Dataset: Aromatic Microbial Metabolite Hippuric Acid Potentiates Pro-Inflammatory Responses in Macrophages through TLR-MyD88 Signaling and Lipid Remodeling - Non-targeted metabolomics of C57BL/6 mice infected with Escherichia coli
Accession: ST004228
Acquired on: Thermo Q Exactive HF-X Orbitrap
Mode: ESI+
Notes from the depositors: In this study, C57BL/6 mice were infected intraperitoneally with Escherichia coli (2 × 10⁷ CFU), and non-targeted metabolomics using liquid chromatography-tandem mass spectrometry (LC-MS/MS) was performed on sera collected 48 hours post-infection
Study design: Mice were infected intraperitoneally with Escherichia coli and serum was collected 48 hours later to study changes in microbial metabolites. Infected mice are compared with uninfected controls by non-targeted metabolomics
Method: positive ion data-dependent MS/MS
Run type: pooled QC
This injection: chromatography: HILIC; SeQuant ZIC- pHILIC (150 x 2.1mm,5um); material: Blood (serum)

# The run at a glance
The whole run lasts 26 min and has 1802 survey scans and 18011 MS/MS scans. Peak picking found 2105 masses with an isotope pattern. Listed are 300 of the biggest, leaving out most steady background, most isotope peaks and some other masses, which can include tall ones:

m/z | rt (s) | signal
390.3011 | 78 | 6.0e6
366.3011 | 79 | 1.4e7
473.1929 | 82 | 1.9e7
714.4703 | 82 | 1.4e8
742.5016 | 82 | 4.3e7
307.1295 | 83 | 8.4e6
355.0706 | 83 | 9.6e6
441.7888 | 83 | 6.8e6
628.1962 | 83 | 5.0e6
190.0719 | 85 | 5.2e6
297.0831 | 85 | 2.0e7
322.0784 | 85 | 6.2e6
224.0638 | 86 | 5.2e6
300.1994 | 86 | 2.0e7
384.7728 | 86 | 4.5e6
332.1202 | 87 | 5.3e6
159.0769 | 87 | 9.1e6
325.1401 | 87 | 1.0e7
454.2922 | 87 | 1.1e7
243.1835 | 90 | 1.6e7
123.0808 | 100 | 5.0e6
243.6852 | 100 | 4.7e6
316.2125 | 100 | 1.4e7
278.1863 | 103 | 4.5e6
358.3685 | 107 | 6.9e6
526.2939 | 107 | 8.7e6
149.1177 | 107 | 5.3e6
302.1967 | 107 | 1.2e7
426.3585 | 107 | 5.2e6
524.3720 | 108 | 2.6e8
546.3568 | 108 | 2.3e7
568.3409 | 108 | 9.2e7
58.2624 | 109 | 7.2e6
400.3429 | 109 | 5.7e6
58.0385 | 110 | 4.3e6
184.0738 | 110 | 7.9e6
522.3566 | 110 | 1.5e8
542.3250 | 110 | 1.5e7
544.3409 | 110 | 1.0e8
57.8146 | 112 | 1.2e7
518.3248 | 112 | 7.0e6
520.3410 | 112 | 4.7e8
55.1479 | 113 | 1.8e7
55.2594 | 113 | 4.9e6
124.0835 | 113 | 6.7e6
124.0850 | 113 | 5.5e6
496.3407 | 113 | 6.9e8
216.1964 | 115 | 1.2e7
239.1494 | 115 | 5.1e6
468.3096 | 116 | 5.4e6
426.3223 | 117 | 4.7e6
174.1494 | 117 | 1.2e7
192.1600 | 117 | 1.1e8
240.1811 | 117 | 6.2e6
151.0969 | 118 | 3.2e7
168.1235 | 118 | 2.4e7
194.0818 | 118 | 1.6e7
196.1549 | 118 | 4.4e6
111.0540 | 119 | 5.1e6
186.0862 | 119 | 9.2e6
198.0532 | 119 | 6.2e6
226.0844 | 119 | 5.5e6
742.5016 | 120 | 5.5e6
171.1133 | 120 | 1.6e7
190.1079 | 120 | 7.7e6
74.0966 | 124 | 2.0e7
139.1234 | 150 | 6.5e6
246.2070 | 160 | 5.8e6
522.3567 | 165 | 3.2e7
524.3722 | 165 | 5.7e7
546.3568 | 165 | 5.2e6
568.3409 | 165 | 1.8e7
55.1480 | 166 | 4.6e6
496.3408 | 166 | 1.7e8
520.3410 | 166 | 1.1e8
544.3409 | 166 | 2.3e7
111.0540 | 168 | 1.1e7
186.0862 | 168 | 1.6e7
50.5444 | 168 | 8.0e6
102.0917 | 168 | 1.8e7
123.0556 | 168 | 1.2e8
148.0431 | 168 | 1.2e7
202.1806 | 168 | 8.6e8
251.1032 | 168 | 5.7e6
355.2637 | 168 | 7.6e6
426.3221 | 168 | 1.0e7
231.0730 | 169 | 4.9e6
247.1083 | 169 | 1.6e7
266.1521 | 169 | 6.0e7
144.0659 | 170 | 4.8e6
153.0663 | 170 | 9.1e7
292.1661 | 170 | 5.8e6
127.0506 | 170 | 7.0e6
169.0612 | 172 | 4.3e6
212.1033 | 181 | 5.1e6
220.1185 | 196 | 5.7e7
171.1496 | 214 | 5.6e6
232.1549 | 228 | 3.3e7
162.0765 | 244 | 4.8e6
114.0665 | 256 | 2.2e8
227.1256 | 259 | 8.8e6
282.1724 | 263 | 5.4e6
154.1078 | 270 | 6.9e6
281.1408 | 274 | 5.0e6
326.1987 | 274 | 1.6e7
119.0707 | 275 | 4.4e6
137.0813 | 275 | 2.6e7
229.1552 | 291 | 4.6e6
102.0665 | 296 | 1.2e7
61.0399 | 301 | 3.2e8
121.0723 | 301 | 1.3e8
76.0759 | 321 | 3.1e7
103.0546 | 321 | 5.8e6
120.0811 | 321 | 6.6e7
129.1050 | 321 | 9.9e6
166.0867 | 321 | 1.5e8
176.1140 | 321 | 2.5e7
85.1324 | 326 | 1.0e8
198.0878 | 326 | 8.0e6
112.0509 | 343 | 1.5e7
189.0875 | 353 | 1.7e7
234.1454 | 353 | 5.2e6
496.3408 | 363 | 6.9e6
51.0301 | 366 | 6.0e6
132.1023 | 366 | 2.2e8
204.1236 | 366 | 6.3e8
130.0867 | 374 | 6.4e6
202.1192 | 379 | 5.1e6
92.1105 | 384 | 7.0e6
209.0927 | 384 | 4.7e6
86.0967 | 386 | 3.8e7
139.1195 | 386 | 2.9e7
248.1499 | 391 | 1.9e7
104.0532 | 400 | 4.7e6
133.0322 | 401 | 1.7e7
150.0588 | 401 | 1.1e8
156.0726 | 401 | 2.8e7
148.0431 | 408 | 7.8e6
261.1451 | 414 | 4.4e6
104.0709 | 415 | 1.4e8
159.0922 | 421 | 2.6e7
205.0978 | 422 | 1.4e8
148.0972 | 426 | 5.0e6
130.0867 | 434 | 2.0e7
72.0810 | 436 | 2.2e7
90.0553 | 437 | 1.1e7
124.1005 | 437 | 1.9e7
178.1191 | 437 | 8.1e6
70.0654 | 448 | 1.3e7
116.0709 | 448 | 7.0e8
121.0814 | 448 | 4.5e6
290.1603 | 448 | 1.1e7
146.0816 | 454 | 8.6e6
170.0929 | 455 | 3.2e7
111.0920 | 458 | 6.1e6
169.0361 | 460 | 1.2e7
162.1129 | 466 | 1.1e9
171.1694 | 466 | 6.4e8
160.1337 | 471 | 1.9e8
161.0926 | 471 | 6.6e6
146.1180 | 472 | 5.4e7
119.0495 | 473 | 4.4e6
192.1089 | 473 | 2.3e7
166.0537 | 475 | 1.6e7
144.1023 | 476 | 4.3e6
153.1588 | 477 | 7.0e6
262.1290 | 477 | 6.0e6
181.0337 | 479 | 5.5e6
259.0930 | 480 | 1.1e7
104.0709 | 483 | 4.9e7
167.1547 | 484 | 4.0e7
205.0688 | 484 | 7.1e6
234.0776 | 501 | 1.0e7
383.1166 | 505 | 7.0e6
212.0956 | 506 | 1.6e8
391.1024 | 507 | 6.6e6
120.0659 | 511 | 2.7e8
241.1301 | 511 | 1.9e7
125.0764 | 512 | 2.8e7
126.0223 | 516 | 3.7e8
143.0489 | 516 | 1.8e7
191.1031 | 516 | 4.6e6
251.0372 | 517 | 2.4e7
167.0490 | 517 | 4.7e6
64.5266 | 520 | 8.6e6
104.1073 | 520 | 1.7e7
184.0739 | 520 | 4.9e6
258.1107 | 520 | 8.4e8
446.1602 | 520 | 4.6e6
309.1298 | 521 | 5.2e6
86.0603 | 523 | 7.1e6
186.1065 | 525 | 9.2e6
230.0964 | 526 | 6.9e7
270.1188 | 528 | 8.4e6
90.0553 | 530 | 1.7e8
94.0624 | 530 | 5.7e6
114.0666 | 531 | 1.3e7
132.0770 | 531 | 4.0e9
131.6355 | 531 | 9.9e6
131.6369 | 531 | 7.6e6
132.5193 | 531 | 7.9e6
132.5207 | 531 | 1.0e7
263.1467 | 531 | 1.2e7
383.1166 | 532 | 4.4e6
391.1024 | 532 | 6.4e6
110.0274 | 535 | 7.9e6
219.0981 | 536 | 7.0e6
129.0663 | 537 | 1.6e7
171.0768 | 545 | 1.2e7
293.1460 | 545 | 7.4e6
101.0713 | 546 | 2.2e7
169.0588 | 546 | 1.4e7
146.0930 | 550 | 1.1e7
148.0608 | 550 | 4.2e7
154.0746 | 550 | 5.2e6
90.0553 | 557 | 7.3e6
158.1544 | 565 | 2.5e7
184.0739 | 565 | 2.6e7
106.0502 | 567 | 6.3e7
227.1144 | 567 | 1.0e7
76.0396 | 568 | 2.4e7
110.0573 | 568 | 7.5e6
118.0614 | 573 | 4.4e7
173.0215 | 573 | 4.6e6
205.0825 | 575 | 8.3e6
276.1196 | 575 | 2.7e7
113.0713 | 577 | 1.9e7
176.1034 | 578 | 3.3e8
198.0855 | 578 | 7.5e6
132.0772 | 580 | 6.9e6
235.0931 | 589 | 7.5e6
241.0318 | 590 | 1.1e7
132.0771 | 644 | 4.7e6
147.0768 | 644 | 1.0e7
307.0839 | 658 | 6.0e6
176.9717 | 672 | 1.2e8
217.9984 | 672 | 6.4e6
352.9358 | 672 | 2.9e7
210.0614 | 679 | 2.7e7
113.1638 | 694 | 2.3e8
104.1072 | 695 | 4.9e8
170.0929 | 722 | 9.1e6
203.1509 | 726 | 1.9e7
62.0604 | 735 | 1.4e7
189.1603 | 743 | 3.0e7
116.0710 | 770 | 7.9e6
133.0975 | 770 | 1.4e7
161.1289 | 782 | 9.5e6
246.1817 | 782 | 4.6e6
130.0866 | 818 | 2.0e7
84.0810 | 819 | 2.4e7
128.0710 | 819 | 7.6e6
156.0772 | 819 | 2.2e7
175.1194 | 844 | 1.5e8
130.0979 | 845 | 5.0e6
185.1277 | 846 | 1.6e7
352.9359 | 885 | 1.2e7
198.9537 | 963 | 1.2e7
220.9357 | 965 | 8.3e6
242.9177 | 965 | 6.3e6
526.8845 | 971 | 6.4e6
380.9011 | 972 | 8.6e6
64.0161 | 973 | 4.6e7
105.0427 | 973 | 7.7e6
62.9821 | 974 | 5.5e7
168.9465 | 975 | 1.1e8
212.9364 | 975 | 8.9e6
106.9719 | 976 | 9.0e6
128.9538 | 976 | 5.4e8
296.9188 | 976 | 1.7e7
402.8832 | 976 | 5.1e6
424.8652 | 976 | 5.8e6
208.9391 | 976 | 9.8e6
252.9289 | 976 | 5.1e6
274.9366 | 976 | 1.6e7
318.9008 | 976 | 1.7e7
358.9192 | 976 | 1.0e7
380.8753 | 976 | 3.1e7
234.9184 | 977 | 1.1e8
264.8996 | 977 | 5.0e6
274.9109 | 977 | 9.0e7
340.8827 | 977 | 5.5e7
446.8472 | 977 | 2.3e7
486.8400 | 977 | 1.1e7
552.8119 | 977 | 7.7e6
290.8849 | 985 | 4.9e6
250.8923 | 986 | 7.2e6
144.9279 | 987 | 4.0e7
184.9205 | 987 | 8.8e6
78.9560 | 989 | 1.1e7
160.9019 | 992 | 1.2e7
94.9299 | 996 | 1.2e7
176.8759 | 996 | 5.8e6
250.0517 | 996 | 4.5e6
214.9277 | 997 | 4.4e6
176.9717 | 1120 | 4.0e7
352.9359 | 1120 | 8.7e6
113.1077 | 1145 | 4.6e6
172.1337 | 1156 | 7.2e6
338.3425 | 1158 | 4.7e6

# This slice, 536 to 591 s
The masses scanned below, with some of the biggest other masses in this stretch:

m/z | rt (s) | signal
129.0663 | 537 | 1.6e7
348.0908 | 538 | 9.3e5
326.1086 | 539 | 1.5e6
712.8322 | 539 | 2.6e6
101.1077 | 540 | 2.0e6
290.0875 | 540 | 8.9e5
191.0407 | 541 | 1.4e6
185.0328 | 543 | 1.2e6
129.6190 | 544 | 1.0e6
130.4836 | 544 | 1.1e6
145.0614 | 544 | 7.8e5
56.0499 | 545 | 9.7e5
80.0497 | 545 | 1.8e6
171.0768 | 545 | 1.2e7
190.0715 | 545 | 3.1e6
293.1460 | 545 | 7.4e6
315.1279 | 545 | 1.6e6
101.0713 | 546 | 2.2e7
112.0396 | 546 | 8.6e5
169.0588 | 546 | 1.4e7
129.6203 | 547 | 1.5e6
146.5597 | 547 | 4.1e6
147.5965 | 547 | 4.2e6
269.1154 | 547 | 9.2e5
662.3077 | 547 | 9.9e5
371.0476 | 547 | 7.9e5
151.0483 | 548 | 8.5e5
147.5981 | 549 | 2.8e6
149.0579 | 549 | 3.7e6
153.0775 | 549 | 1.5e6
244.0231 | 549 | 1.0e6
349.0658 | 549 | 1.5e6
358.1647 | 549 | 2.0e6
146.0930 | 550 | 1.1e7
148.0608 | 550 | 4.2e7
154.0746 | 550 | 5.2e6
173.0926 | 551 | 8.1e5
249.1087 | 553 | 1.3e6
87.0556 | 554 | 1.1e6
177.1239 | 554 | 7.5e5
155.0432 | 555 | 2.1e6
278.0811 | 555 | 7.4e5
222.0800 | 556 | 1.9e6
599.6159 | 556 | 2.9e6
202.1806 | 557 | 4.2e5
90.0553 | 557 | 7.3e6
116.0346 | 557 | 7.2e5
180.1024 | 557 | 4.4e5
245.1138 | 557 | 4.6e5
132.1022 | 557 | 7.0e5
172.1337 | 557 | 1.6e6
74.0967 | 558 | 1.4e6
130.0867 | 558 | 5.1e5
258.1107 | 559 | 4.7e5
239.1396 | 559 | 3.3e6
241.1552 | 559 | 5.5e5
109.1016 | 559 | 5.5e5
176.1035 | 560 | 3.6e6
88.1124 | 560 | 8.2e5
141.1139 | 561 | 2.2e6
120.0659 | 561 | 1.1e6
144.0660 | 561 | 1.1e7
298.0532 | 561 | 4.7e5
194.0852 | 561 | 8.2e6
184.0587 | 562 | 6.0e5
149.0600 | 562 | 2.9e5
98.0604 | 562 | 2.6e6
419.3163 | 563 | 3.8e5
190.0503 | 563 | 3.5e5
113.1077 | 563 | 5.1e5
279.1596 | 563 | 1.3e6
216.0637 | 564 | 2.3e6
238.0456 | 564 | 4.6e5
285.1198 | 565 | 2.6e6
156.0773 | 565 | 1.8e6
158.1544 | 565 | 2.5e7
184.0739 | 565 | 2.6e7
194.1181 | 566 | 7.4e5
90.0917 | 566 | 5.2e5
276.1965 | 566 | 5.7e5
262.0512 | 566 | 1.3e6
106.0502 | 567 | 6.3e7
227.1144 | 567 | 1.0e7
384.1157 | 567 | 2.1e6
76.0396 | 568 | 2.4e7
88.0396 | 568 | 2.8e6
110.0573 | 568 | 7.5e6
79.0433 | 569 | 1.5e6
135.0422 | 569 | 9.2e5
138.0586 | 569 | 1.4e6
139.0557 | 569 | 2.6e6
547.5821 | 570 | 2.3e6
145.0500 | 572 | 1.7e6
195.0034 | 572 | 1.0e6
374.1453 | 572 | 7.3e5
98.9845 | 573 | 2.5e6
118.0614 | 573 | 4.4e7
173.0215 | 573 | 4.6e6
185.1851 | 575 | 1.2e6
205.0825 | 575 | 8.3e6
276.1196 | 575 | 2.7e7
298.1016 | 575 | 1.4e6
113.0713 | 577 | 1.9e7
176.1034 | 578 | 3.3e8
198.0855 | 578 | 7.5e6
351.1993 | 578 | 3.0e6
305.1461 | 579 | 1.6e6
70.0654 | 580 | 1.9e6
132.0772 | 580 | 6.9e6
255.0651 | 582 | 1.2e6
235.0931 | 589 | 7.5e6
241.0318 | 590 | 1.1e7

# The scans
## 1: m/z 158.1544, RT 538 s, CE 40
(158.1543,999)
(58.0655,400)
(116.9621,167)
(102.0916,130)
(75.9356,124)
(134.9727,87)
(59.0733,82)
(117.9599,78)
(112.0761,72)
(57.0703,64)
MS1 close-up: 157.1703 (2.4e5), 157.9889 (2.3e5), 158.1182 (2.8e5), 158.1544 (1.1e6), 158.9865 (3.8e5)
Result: Ion formula probably C9H20NO+. Confidence 0.59.
Peak assignments:
  158.1543: C9H20NO+ precursor
  102.0916: C5H12NO+ (loss of C4H8)
  58.0655: C3H8N+
  57.0703: C4H9+

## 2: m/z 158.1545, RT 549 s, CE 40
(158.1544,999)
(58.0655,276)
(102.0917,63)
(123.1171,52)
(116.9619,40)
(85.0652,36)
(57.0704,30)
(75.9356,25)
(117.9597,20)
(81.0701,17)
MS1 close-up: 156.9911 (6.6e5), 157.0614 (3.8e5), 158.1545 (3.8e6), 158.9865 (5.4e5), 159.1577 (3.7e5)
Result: Likely 2,2,6,6-Tetramethyl-4-piperidinol, CC1(C)CC(O)CC(C)(C)N1 (C9H19NO, [M+H]+). Confidence 0.75.
Candidates for C9H19NO [M+H]+, with the chance of each:
  2,2,6,6-Tetramethyl-4-piperidinol, CC1(C)CC(O)CC(C)(C)N1 75%
  something else 25%
Peak assignments:
  158.1544: C9H20NO+ precursor
  123.1171: C9H15+ (loss of H2O + NH3)
  102.0917: C5H12NO+ (loss of C4H8)
  85.0652: C5H9O+ (loss of C4H11N)
  81.0701: C6H9+
  58.0655: C3H8N+
  57.0704: C4H9+

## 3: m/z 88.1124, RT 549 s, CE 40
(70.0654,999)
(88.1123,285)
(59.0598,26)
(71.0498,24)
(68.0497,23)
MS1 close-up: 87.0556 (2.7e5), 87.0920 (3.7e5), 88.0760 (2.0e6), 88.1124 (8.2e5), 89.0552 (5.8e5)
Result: The ion is C5H14N+. The spectrum may be mixed.

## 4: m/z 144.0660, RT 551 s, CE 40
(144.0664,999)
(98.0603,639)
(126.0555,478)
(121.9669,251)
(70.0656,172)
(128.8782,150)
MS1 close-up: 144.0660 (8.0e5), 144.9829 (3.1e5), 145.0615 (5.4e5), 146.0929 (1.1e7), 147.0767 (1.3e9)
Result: Likely formula C6H9NO3 ([M+H]+, ion C6H10NO3+). Confidence 0.89.
Candidates for C6H11NO4 [M+H-H2O]+, with the chance of each:
  hydroxyallysine, NC(CCC(O)C=O)C(=O)O 14%
  something else 86%
Peak assignments:
  144.0664: C6H10NO3+ precursor
  126.0555: C6H8NO2+ (loss of H2O)
  98.0603: C5H8NO+ (loss of CH2O2)
  70.0656: C4H8N+ (loss of C2H2O3)

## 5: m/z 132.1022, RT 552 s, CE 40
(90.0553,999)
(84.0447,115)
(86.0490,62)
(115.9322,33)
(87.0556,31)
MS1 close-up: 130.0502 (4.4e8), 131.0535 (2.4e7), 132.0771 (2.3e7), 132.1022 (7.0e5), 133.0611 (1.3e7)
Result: Likely formula C6H13NO2 ([M+H]+, ion C6H14NO2+). Confidence 0.89. Class: Carboxylic acids and derivatives. The spectrum may be mixed.
Candidates for C6H13NO2 [M+H]+, with the chance of each:
  propan-2-yl (2S)-2-aminopropanoate, CC(C)OC(=O)C(C)N 6%
  propan-2-yl 2-(methylamino)acetate, CNCC(=O)OC(C)C 4%
  propan-2-yl N,N-dimethylcarbamate, CC(C)OC(=O)N(C)C 3%
  something else 87%
Peak assignments:
  90.0553: C3H8NO2+ (loss of C3H6)
  84.0447: C4H6NO+

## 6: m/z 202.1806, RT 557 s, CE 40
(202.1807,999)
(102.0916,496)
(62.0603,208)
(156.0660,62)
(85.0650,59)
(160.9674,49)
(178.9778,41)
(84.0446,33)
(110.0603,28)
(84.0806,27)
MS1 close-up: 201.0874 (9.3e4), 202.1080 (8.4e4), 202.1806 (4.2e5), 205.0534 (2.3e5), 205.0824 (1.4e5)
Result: Tentatively 4-Hydroxy-1-(2-hydroxyethyl)-2,2,6,6-tetramethylpiperidine, CC1(C)CC(O)CC(C)(C)N1CCO or a related isomer (C11H23NO2, [M+H]+). Confidence 0.51. Class: Piperidines.
Candidates for C11H23NO2 [M+H]+, with the chance of each:
  4-Hydroxy-1-(2-hydroxyethyl)-2,2,6,6-tetramethylpiperidine, CC1(C)CC(O)CC(C)(C)N1CCO 38%
  1-(2-hydroxyethyl)-2,2,5,6-tetramethylpiperidin-4-ol, CC1C(O)CC(C)(C)N(CCO)C1C 4%
  1-(2-hydroxyethyl)-2,2,5,5-tetramethylpiperidin-4-ol, CC1(C)CN(CCO)C(C)(C)CC1O 4%
  something else 54%
Peak assignments:
  202.1807: C11H24NO2+ precursor
  102.0916: C5H12NO+
  85.0650: C5H9O+
  84.0806: C5H10N+
  84.0446: C4H6NO+
  62.0603: C2H8NO+

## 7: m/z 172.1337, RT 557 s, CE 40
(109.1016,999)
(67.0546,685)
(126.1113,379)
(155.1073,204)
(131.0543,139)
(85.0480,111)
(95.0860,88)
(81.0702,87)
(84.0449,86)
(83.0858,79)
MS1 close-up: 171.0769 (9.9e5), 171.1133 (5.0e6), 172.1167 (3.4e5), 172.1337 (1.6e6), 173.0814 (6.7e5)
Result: The ion is C9H18NO2+. Confidence 1.00.
Peak assignments:
  155.1073: C9H15O2+ (loss of NH3)
  109.1016: C8H13+ (loss of CH5NO2)
  95.0860: C7H11+ (loss of C2H7NO2)
  83.0858: C6H11+ (loss of C3H7NO2)
  81.0702: C6H9+ (loss of C3H9NO2)
  67.0546: C5H7+

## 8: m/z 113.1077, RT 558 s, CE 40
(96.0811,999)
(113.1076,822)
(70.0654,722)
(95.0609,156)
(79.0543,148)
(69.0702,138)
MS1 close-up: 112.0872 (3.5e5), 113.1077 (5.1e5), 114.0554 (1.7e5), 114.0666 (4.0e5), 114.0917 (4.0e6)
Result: The ion is C6H13N2+. Confidence 1.00.
Peak assignments:
  113.1076: C6H13N2+ precursor
  96.0811: C6H10N+ (loss of NH3)
  70.0654: C4H8N+ (loss of C2H5N)
  69.0702: C5H9+ (loss of CH4N2)

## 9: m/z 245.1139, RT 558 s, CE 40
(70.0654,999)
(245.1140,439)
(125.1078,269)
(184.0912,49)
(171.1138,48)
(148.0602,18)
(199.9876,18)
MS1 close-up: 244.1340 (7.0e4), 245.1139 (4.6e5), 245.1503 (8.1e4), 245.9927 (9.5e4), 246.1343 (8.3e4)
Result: Ion formula probably C10H17N2O5+. Confidence 0.51.
Candidates for C10H16N2O5 [M+H]+, with the chance of each:
  Prolylglutamic acid, O=C(O)CCC(NC(=O)C1CCCN1)C(=O)O 46%
  something else 54%
Peak assignments:
  245.1140: C10H17N2O5+ precursor
  171.1138: C8H15N2O2+ (loss of C2H2O3)
  125.1078: C7H13N2+
  70.0654: C4H8N+

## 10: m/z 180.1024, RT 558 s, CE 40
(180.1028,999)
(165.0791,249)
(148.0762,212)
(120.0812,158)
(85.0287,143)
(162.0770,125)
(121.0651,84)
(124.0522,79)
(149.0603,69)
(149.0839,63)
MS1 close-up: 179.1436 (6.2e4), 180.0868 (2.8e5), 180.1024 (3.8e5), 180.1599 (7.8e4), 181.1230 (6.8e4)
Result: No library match. Formula: undetermined. Precursor loses CH4O to 148.0762, C2H4O2 to 120.0812. Fragments with one fitting formula: 121.0651 C8H9O+, 120.0812 C8H10N+, 85.0287 C4H5O2+. Commonly read as 120.0812 (phenylalanine immonium), though other structures fit. The spectrum may be mixed.

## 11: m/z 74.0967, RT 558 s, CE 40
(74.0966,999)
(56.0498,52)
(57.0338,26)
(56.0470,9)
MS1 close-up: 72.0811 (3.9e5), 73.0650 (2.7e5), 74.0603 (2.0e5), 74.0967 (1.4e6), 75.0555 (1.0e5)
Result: The ion is C4H12N+. This scan alone may not settle the call.

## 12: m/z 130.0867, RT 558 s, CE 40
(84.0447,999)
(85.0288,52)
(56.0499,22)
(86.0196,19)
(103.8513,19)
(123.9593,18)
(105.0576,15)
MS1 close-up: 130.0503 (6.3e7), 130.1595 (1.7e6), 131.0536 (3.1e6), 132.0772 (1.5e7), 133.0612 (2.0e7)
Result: Likely formula C6H11NO2 ([M+H]+, ion C6H12NO2+). Confidence 0.90. Class: Carboxylic acids and derivatives.
Candidates for C6H11NO2 [M+H]+, with the chance of each:
  Pipecolic acid, O=C(O)C1CCCCN1 39%
  something else 61%
Peak assignments:
  85.0288: C4H5O2+ (loss of C2H7N)
  84.0447: C4H6NO+ (loss of C2H6O)

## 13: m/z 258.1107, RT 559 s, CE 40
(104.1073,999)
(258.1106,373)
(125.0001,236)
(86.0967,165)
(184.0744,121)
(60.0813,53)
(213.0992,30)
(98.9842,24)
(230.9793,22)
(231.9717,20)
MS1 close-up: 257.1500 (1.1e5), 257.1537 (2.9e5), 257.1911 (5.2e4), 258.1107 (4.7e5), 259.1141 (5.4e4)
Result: Glycero-3-phosphocholine, C8H20NO6P, [M+H]+, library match (level 2). SMILES C[N+](C)(C)CCOP(=O)([O-])OCC(O)CO. (Lipids and lipid-like molecules > Glycerophospholipids).
Peak assignments:
  258.1106: C8H21NO6P+ precursor
  184.0744: C5H15NO4P+ (loss of C3H6O2)
  125.0001: C2H6O4P+
  104.1073: C5H14NO+
  86.0967: C5H12N+
  60.0813: C3H10N+

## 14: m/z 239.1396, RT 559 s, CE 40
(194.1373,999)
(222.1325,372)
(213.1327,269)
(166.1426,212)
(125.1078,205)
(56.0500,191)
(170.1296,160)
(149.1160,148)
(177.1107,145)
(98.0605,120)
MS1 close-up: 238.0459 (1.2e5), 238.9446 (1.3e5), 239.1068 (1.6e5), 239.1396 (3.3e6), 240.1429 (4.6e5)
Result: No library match. Formula: undetermined. Fragments with one fitting formula: 170.1296 C8H16N3O+, 125.1078 C7H13N2+, 98.0605 C5H8NO+, 56.0500 C3H6N+.

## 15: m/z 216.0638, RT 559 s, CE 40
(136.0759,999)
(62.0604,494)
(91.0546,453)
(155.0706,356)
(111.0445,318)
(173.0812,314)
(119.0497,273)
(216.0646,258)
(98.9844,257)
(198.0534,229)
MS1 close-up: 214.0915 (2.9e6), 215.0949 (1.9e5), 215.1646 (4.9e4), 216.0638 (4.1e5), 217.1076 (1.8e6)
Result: Ion formula probably C5H15NO6P+. The call may need more than this one scan. Confidence 0.57.
Candidates for C5H14NO6P [M+H]+, with the chance of each:
  glycerol-3-phosphoethanolamine, NCCOP(=O)(O)OCC(O)CO 47%
  something else 53%
Peak assignments:
  216.0646: C5H15NO6P+ precursor
  198.0534: C5H13NO5P+ (loss of H2O)
  98.9844: H4O4P+
  62.0604: C2H8NO+

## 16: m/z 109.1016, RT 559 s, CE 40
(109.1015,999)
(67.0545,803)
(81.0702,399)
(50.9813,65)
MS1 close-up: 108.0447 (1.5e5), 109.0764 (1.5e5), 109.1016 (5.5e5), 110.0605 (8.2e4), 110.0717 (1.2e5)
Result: The ion is C8H13+. Confidence 0.96.
Peak assignments:
  109.1015: C8H13+ precursor
  81.0702: C6H9+ (loss of C2H4)
  67.0545: C5H7+ (loss of C3H6)

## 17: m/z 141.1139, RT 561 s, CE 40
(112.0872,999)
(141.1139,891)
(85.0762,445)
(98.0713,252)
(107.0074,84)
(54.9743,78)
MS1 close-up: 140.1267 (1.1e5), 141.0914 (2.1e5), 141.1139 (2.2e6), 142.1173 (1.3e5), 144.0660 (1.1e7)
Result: Likely Methenamine, C1N2CN3CN1CN(C2)C3 or a close isomer (C6H12N4, [M+H]+). Confidence 0.80.
Candidates for C6H12N4 [M+H]+, with the chance of each:
  Methenamine, C1N2CN3CN1CN(C2)C3 40%
  1,3,5-triazatricyclo[3.3.1.03,7]nonan-7-amine, NC12CN3CN(CN1C3)C2 3%
  1,2,3,4,5,6,7,8-octahydropyrazino[2,3-b]pyrazine, C1CNC2=C(N1)NCCN2 3%
  something else 54%
Peak assignments:
  141.1139: C6H13N4+ precursor
  112.0872: C5H10N3+ (loss of CH3N)
  98.0713: C4H8N3+ (loss of C2H5N)
  85.0762: C4H9N2+ (loss of C2H4N2)

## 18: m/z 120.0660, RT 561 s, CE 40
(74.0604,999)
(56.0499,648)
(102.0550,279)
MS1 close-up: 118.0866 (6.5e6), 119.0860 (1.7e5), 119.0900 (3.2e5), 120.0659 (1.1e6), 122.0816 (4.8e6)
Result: Likely formula C4H9NO3 ([M+H]+, ion C4H10NO3+). Confidence 1.00. Class: Carboxylic acids and derivatives.
Candidates for C4H9NO3 [M+H]+, with the chance of each:
  threonine, CC(O)C(N)C(=O)O 16%
  something else 84%
Peak assignments:
  102.0550: C4H8NO2+ (loss of H2O)
  74.0604: C3H8NO+ (loss of CH2O2)
  56.0499: C3H6N+ (loss of CH2O2 + H2O)

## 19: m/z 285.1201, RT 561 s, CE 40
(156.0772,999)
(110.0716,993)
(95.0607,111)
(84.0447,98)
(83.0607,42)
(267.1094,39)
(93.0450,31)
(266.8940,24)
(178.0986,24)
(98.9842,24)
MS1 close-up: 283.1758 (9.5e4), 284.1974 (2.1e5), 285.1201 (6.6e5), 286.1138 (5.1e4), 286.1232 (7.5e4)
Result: Level 3: related to the [M+H]+ ion of Ser-His, NC(CO)C(=O)NC(Cc1cnc[nH]1)C(=O)O, with +C2H2O (+42.0106 Da). That gives C11H16N4O5 ([M+H]+). The formula is firmer than the structure.
Peak assignments:
  267.1094: C11H15N4O4+ (loss of H2O)
  156.0772: C6H10N3O2+
  110.0716: C5H8N3+
  95.0607: C5H7N2+
  93.0450: C5H5N2+
  84.0447: C4H6NO+
  83.0607: C4H7N2+

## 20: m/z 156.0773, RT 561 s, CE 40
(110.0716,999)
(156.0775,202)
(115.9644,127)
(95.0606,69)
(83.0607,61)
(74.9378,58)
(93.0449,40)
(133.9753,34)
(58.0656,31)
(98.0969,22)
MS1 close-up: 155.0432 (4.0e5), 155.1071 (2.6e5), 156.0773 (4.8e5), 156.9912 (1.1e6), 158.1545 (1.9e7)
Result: Elutes with scan 19, whose fragments include this mass, so it may be a piece formed before the scan. From this scan alone: histidine, C6H9N3O2, [M+H]+, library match (level 2). SMILES NC(Cc1cnc[nH]1)C(=O)O.
Peak assignments:
  156.0775: C6H10N3O2+ precursor
  110.0716: C5H8N3+ histidine immonium
  95.0606: C5H7N2+ (loss of CH3NO2)
  93.0449: C5H5N2+ (loss of CH5NO2)
  83.0607: C4H7N2+ (loss of C2H3NO2)

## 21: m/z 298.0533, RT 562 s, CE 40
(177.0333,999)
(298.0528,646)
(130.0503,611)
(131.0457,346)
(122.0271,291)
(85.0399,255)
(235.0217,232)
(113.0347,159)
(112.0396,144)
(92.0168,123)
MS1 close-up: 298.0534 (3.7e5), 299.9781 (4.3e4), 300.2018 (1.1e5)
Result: Tentatively Cystinylglycine, NC(CSSCC(N)C(=O)NCC(=O)O)C(=O)O or a related isomer (C8H15N3O5S2, [M+H]+). Confidence 0.55.
Peak assignments:
  298.0528: C8H16N3O5S2+ precursor
  235.0217: C7H11N2O3S2+ (loss of CH5NO2)
  177.0333: C5H9N2O3S+
  131.0457: C4H7N2O3+
  130.0503: C5H8NO3+
  122.0271: C3H8NO2S+
  113.0347: C4H5N2O2+
  112.0396: C5H6NO2+
  92.0168: C2H6NOS+
  85.0399: C3H5N2O+

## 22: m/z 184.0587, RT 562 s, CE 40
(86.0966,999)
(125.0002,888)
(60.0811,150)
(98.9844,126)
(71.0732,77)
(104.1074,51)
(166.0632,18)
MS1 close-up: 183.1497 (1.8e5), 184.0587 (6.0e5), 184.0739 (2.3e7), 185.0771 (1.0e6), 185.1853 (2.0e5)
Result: Ion formula probably C6H11NNaO4+. This ion alone may not settle the call. Some main peaks are unassigned, so the spectrum may be mixed. The spectrum may be mixed.

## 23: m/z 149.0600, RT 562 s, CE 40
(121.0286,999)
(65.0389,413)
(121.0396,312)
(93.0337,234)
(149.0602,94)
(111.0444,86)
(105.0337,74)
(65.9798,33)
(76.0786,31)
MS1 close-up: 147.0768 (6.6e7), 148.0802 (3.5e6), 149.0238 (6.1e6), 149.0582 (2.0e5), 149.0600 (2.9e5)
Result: The ion is C9H9O2+. Confidence 1.00.
Candidates for C9H10O3 [M+H-H2O]+, with the chance of each:
  Ethyl salicylate, CCOC(=O)c1ccccc1O 20%
  2-Ethoxybenzoic acid, CCOc1ccccc1C(=O)O 3%
  something else 77%
Peak assignments:
  149.0602: C9H9O2+ precursor
  121.0286: C7H5O2+ (loss of C2H4)
  111.0444: C6H7O2+ (loss of C3H2)
  105.0337: C7H5O+ (loss of C2H4O)
  93.0337: C6H5O+ (loss of C3H4O)
  65.0389: C5H5+ (loss of C4H4O2)

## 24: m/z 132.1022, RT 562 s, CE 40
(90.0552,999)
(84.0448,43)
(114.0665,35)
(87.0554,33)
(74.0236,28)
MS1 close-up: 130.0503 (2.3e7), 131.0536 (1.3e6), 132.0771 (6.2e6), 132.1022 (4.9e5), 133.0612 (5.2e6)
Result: Likely formula C6H13NO2 ([M+H]+, ion C6H14NO2+). Confidence 0.97.
Candidates for C6H13NO2 [M+H]+, with the chance of each:
  2-(propan-2-ylamino)propanoic acid, CC(C)NC(C)C(=O)O 5%
  Leucine, CC(C)CC(N)C(=O)O 5%
  something else 90%
Peak assignments:
  90.0552: C3H8NO2+ (loss of C3H6)
  84.0448: C4H6NO+

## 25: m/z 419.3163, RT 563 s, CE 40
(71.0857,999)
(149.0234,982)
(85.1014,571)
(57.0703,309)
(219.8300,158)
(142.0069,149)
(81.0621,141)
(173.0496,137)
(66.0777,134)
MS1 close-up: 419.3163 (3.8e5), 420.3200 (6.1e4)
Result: Likely formula C26H42O4 ([M+H]+, ion C26H43O4+). Confidence 0.96. Class: Benzene and substituted derivatives.
Peak assignments:
  149.0234: C8H5O3+
  85.1014: C6H13+
  71.0857: C5H11+
  57.0703: C4H9+

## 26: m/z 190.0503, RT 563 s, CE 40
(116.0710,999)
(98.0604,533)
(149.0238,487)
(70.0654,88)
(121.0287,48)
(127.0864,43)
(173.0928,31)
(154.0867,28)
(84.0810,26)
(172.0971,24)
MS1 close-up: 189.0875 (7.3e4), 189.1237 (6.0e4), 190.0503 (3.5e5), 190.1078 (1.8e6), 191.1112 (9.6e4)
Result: Ion formula probably C10H8NO3+. The spectrum may be mixed.

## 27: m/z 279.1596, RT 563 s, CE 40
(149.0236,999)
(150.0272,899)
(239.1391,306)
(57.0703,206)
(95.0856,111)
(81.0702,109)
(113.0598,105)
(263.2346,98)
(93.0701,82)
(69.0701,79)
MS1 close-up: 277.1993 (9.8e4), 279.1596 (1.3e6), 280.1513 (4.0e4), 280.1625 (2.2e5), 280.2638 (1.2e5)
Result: Likely formula C16H22O4 ([M+H]+, ion C16H23O4+). Confidence 0.96. Class: Benzene and substituted derivatives.
Peak assignments:
  149.0236: C8H5O3+
  113.0598: C6H9O2+
  95.0856: C7H11+
  93.0701: C7H9+
  81.0702: C6H9+
  69.0701: C5H9+
  57.0703: C4H9+

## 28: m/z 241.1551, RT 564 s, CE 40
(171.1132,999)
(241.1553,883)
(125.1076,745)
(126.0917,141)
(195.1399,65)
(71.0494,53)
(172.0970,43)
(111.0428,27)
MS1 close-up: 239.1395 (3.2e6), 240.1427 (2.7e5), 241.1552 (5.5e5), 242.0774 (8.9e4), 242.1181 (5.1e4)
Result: The ion is C12H21N2O3+. Confidence 0.91. Class: Carboxylic acids and derivatives.
Peak assignments:
  241.1553: C12H21N2O3+ precursor
  172.0970: C8H14NO3+ (loss of C4H7N)
  171.1132: C8H15N2O2+ (loss of C4H6O)
  126.0917: C7H12NO+
  125.1076: C7H13N2+
  71.0494: C4H7O+

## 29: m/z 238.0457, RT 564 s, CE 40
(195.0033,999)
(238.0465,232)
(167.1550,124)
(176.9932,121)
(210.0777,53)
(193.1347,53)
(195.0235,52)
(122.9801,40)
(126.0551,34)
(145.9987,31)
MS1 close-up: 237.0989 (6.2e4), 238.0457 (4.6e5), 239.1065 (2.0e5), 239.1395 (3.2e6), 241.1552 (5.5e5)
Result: Likely glycerol-3-phosphoethanolamine, NCCOP(=O)(O)OCC(O)CO (C5H14NO6P, [M+Na]+). Confidence 0.71.
Candidates for C5H14NO6P [M+Na]+, with the chance of each:
  glycerol-3-phosphoethanolamine, NCCOP(=O)(O)OCC(O)CO 71%
  something else 29%
Peak assignments:
  238.0465: C5H14NNaO6P+ precursor
  195.0033: C3H9NaO6P+ (loss of C2H5N)
  176.9932: C3H7NaO5P+ (loss of C2H7NO)

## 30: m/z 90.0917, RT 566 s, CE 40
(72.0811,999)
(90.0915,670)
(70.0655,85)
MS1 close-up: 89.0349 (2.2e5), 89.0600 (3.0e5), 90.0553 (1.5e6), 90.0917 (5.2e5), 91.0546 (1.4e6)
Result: The ion is C4H12NO+. May be an in-source fragment. Confidence 1.00.
Peak assignments:
  90.0915: C4H12NO+ precursor
  72.0811: C4H10N+ (loss of H2O)

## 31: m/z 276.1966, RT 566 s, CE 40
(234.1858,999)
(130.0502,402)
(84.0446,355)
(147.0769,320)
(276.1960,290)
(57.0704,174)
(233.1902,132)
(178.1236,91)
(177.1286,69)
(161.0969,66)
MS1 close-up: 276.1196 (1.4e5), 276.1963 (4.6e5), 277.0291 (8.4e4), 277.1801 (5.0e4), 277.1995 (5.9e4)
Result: The ion is C17H26NO2+. Confidence 0.93.
Peak assignments:
  276.1960: C17H26NO2+ precursor
  234.1858: C15H24NO+ (loss of C2H2O)
  233.1902: C16H25O+ (loss of HNCO)
  178.1236: C11H16NO+ (loss of C6H10O)
  177.1286: C12H17O+ (loss of C5H9NO)
  161.0969: C11H13O+
  84.0446: C4H6NO+
  57.0704: C4H9+

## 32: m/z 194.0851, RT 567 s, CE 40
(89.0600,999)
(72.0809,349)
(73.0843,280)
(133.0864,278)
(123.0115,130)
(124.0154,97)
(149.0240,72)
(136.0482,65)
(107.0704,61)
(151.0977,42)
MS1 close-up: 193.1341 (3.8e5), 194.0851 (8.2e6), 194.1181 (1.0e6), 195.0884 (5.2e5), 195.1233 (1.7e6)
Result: The ion is C7H16NO3S+. Confidence 0.90.
Peak assignments:
  133.0864: C6H13O3+ (loss of CH3NS)
  123.0115: C3H7O3S+ (loss of C4H9N)
  107.0704: C4H11O3+ (loss of C3H5NS)
  89.0600: C4H9O2+
  72.0809: C4H10N+

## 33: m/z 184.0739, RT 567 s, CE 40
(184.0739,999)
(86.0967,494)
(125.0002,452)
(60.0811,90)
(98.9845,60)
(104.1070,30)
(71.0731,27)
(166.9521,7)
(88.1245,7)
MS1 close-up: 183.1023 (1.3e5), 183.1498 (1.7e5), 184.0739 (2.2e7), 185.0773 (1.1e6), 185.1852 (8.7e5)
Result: The ion is C5H15NO4P+. Confidence 1.00.
Peak assignments:
  184.0739: C5H15NO4P+ precursor
  125.0002: C2H6O4P+ (loss of C3H9N)
  104.1070: C5H14NO+ (loss of HPO3)
  98.9845: H4O4P+ (loss of C5H11N)
  86.0967: C5H12N+ (loss of H3PO4)
  60.0811: C3H10N+

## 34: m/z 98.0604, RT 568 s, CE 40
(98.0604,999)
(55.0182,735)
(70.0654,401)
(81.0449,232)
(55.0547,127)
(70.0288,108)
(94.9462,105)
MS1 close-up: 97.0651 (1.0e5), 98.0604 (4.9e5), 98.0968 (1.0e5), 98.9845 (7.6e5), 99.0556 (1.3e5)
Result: This mass peaks at the same time as that of scan 4, whose fragments include this mass, so it may be a piece formed before the scan. Without that clue: The ion is C5H8NO+. Confidence 0.99.
Peak assignments:
  98.0604: C5H8NO+ precursor
  70.0654: C4H8N+ (loss of CO)
  70.0288: C3H4NO+ (loss of C2H4)
  55.0547: C4H7+ (loss of HNCO)
  55.0182: C3H3O+ (loss of C2H5N)

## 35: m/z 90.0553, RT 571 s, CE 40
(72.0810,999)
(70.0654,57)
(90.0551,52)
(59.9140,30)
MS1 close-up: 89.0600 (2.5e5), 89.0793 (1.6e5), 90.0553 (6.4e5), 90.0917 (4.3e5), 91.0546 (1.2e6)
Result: The ion is C3H8NO2+. This scan alone may not settle the call. Some main peaks are unassigned, so the spectrum may be mixed.

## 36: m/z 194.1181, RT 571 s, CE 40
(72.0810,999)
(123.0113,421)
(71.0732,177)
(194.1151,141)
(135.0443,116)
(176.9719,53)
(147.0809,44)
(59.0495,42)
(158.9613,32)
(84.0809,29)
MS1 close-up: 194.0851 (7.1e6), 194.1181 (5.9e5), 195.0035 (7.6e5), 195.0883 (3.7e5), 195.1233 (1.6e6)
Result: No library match. Formula: undetermined. Fragments with one fitting formula: 72.0810 C4H10N+. The spectrum may be mixed.

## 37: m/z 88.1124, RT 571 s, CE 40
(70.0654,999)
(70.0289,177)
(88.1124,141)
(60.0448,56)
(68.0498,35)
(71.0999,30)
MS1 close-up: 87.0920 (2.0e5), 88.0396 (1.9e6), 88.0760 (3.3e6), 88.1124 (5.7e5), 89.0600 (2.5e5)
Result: The ion is C5H14N+. The spectrum may be mixed.

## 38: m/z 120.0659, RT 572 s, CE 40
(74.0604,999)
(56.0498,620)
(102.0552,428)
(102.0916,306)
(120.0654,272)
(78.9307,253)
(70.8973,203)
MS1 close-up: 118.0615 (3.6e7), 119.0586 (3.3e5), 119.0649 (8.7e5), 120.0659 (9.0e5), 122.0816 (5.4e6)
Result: Likely formula C4H9NO3 ([M+H]+, ion C4H10NO3+). Confidence 0.97. Class: Carboxylic acids and derivatives.
Candidates for C4H9NO3 [M+H]+, with the chance of each:
  threonine, CC(O)C(N)C(=O)O 16%
  something else 84%
Peak assignments:
  120.0654: C4H10NO3+ precursor
  102.0552: C4H8NO2+ (loss of H2O)
  74.0604: C3H8NO+ (loss of CH2O2)
  56.0498: C3H6N+ (loss of CH2O2 + H2O)

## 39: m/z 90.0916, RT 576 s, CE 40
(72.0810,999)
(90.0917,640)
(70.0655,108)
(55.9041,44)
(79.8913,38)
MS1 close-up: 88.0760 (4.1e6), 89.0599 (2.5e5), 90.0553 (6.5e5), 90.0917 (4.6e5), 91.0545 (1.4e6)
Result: The ion is C4H12NO+. May be an in-source fragment. Confidence 1.00.
Peak assignments:
  90.0917: C4H12NO+ precursor
  72.0810: C4H10N+ (loss of H2O)

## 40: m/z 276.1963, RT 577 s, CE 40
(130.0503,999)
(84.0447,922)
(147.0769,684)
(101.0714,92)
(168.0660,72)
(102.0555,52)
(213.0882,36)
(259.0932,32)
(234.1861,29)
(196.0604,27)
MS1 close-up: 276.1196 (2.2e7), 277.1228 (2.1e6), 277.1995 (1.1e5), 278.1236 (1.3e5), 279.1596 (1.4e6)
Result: The ion is C17H26NO2+. This scan alone may not settle the call. Some main peaks are unassigned, so the spectrum may be mixed. The spectrum may be mixed.

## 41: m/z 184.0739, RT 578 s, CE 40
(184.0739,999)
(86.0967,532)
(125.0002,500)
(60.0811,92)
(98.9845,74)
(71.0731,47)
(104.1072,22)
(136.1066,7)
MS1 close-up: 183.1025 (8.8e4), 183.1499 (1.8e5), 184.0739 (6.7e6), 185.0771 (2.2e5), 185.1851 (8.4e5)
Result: The ion is C5H15NO4P+. Confidence 1.00.
Peak assignments:
  184.0739: C5H15NO4P+ precursor
  125.0002: C2H6O4P+ (loss of C3H9N)
  104.1072: C5H14NO+ (loss of HPO3)
  98.9845: H4O4P+ (loss of C5H11N)
  86.0967: C5H12N+ (loss of H3PO4)
  60.0811: C3H10N+

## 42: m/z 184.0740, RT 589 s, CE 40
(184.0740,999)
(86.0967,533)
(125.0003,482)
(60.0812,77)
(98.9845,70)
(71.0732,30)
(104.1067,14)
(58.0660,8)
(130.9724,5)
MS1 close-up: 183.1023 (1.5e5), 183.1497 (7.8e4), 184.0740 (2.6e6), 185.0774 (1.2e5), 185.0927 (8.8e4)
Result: The ion is C5H15NO4P+. Confidence 1.00.
Peak assignments:
  184.0740: C5H15NO4P+ precursor
  125.0003: C2H6O4P+ (loss of C3H9N)
  98.9845: H4O4P+ (loss of C5H11N)
  86.0967: C5H12N+ (loss of H3PO4)
  60.0812: C3H10N+

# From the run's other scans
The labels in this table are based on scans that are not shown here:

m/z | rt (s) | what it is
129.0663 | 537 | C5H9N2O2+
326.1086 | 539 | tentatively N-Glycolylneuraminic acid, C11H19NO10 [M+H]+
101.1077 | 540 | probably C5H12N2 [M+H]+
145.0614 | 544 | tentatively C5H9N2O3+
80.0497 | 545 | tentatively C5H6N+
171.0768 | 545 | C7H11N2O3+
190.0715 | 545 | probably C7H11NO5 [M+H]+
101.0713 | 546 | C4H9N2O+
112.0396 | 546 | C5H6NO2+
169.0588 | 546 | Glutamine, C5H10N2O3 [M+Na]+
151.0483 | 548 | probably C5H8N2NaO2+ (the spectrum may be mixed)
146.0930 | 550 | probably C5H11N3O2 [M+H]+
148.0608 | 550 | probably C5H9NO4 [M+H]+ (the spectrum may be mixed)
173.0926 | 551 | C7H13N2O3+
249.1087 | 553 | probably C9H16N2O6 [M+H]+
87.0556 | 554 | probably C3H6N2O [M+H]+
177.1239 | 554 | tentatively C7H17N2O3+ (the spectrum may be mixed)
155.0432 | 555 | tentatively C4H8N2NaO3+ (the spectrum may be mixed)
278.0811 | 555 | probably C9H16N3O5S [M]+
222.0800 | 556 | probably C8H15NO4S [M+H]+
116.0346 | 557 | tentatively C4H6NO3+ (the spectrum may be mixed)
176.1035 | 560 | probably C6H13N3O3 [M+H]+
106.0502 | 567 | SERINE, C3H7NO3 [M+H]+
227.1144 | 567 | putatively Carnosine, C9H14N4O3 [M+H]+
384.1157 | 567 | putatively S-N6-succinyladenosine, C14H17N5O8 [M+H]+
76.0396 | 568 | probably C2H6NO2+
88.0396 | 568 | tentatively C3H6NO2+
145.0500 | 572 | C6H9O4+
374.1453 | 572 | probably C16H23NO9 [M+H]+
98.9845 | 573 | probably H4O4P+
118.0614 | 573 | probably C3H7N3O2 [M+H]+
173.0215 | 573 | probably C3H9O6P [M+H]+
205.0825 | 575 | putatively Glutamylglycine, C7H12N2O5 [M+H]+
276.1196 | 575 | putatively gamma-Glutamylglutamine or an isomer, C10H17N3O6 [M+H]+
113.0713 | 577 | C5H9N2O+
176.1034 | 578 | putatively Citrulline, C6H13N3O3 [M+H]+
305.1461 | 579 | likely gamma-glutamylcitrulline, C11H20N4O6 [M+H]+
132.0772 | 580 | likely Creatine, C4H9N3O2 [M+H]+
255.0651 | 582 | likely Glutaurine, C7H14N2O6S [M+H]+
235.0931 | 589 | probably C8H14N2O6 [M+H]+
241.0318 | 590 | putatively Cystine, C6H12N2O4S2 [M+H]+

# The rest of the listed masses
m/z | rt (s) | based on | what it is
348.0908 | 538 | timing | probably [M+Na]+ of the molecule that gives 326.1086 (tentatively N-Glycolylneuraminic acid)
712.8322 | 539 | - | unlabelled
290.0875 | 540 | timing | probably [M+H-2H2O]+ of the molecule that gives 326.1086 (tentatively N-Glycolylneuraminic acid)
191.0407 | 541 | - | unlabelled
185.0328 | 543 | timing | probably [M+K]+ of the molecule that gives 169.0588 (Glutamine)
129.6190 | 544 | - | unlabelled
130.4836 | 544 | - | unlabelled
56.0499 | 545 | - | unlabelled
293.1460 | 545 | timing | probably [2M+H]+ of the molecule that gives 169.0588 (Glutamine)
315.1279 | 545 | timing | probably [2M+Na]+ of the molecule that gives 169.0588 (Glutamine)
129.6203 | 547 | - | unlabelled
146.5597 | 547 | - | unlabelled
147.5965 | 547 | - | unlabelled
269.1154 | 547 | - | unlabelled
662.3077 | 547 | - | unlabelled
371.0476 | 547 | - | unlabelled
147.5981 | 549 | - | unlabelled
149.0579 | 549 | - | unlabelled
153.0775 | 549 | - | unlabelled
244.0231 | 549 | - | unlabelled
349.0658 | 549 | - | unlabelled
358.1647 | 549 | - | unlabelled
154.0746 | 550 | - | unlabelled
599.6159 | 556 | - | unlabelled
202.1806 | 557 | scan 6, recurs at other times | tentatively 4-Hydroxy-1-(2-hydroxyethyl)-2,2,6,6-tetramethylpiperidine or an isomer, C11H23NO2 [M+H]+, usually a lab contaminant (perhaps background, or a peak's tail)
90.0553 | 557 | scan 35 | probably C3H8NO2+ (the spectrum may be mixed)
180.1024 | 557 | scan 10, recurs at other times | unlabelled (perhaps background, or a peak's tail)
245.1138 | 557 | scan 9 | tentatively C10H17N2O5+
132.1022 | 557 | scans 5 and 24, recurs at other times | probably C6H13NO2 [M+H]+ (the spectrum may be mixed) (perhaps background, or a peak's tail)
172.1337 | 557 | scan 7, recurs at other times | C9H18NO2+ (perhaps background, or a peak's tail)
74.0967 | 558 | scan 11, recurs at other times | probably C4H12N+ (perhaps background, or a peak's tail)
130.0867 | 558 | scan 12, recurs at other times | probably C6H11NO2 [M+H]+ (perhaps background, or a peak's tail)
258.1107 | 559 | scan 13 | putatively Glycero-3-phosphocholine, C8H20NO6P [M+H]+
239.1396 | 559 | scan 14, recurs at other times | unlabelled (perhaps background, or a peak's tail)
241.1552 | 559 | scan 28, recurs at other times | C12H21N2O3+ (perhaps background, or a peak's tail)
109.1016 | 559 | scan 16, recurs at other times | C8H13+ (perhaps background, or a peak's tail)
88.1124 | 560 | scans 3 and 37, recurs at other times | probably C5H14N+ (the spectrum may be mixed) (perhaps background, or a peak's tail)
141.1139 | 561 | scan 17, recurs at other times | likely Methenamine or an isomer, C6H12N4 [M+H]+, usually a lab contaminant (perhaps background, or a peak's tail)
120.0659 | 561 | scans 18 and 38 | probably C4H9NO3 [M+H]+
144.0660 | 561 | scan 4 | probably C6H9NO3 [M+H]+
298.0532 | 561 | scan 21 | tentatively Cystinylglycine or an isomer, C8H15N3O5S2 [M+H]+
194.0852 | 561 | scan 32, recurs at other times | C7H16NO3S+ (perhaps background, or a peak's tail)
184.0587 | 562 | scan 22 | tentatively C6H11NNaO4+ (the spectrum may be mixed)
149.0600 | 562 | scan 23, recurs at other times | C9H9O2+ (perhaps background, or a peak's tail)
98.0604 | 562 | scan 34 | C5H8NO+
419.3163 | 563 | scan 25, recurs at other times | probably C26H42O4 [M+H]+ (perhaps background, or a peak's tail)
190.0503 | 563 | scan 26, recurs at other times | tentatively C10H8NO3+ (the spectrum may be mixed) (perhaps background, or a peak's tail)
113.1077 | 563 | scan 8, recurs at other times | C6H13N2+ (perhaps background, or a peak's tail)
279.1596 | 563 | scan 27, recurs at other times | probably C16H22O4 [M+H]+ (perhaps background, or a peak's tail)
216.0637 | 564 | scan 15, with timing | probably [M+H]+ of the molecule that gives 238.0456 (likely glycerol-3-phosphoethanolamine)
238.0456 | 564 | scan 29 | likely glycerol-3-phosphoethanolamine, C5H14NO6P [M+Na]+
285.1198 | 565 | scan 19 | probably C11H16N4O5 [M+H]+
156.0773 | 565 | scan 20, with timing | putatively histidine, C6H9N3O2 [M+H]+, though it may just be an in-source fragment of the molecule that gives 285.1198 (C11H16N4O5)
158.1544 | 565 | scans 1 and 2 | likely 2,2,6,6-Tetramethyl-4-piperidinol, C9H19NO [M+H]+, usually a lab contaminant
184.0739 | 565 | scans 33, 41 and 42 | C5H15NO4P+
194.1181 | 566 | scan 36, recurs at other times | unlabelled (perhaps background, or a peak's tail)
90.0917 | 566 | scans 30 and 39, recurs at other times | C4H12NO+ (perhaps background, or a peak's tail)
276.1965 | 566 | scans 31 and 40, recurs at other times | C17H26NO2+ (perhaps background, or a peak's tail)
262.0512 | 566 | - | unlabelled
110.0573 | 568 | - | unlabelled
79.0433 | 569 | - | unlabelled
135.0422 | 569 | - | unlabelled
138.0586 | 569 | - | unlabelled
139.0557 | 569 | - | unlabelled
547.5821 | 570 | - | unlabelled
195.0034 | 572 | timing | probably [M+Na]+ of the molecule that gives 173.0215 (C3H9O6P)
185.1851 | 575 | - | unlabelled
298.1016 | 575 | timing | probably [M+Na]+ of the molecule that gives 276.1196 (putatively gamma-Glutamylglutamine or an isomer)
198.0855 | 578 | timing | probably [M+Na]+ of the molecule that gives 176.1034 (putatively Citrulline)
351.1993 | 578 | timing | probably [2M+H]+ of the molecule that gives 176.1034 (putatively Citrulline)
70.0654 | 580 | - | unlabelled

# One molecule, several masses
- At 539 s, 3 masses probably come from one molecule, tentatively N-Glycolylneuraminic acid (C11H19NO10): 326.1086 [M+H]+, 348.0908 [M+Na]+ and 290.0875 [M+H-2H2O]+.
- At 546 s, 4 masses probably come from one molecule, Glutamine (C5H10N2O3): 169.0588 [M+Na]+, 185.0328 [M+K]+, 293.1460 [2M+H]+ and 315.1279 [2M+Na]+.
- At 564 s, 2 masses probably come from one molecule, likely glycerol-3-phosphoethanolamine (C5H14NO6P): 238.0456 [M+Na]+ and 216.0637 [M+H]+.
- At 573 s, 2 masses probably come from one molecule, C3H9O6P: 173.0215 [M+H]+ and 195.0034 [M+Na]+.
- At 575 s, 2 masses probably come from one molecule, putatively gamma-Glutamylglutamine or an isomer (C10H17N3O6): 276.1196 [M+H]+ and 298.1016 [M+Na]+.
- At 578 s, 3 masses probably come from one molecule, putatively Citrulline (C6H13N3O3): 176.1034 [M+H]+, 198.0855 [M+Na]+ and 351.1993 [2M+H]+.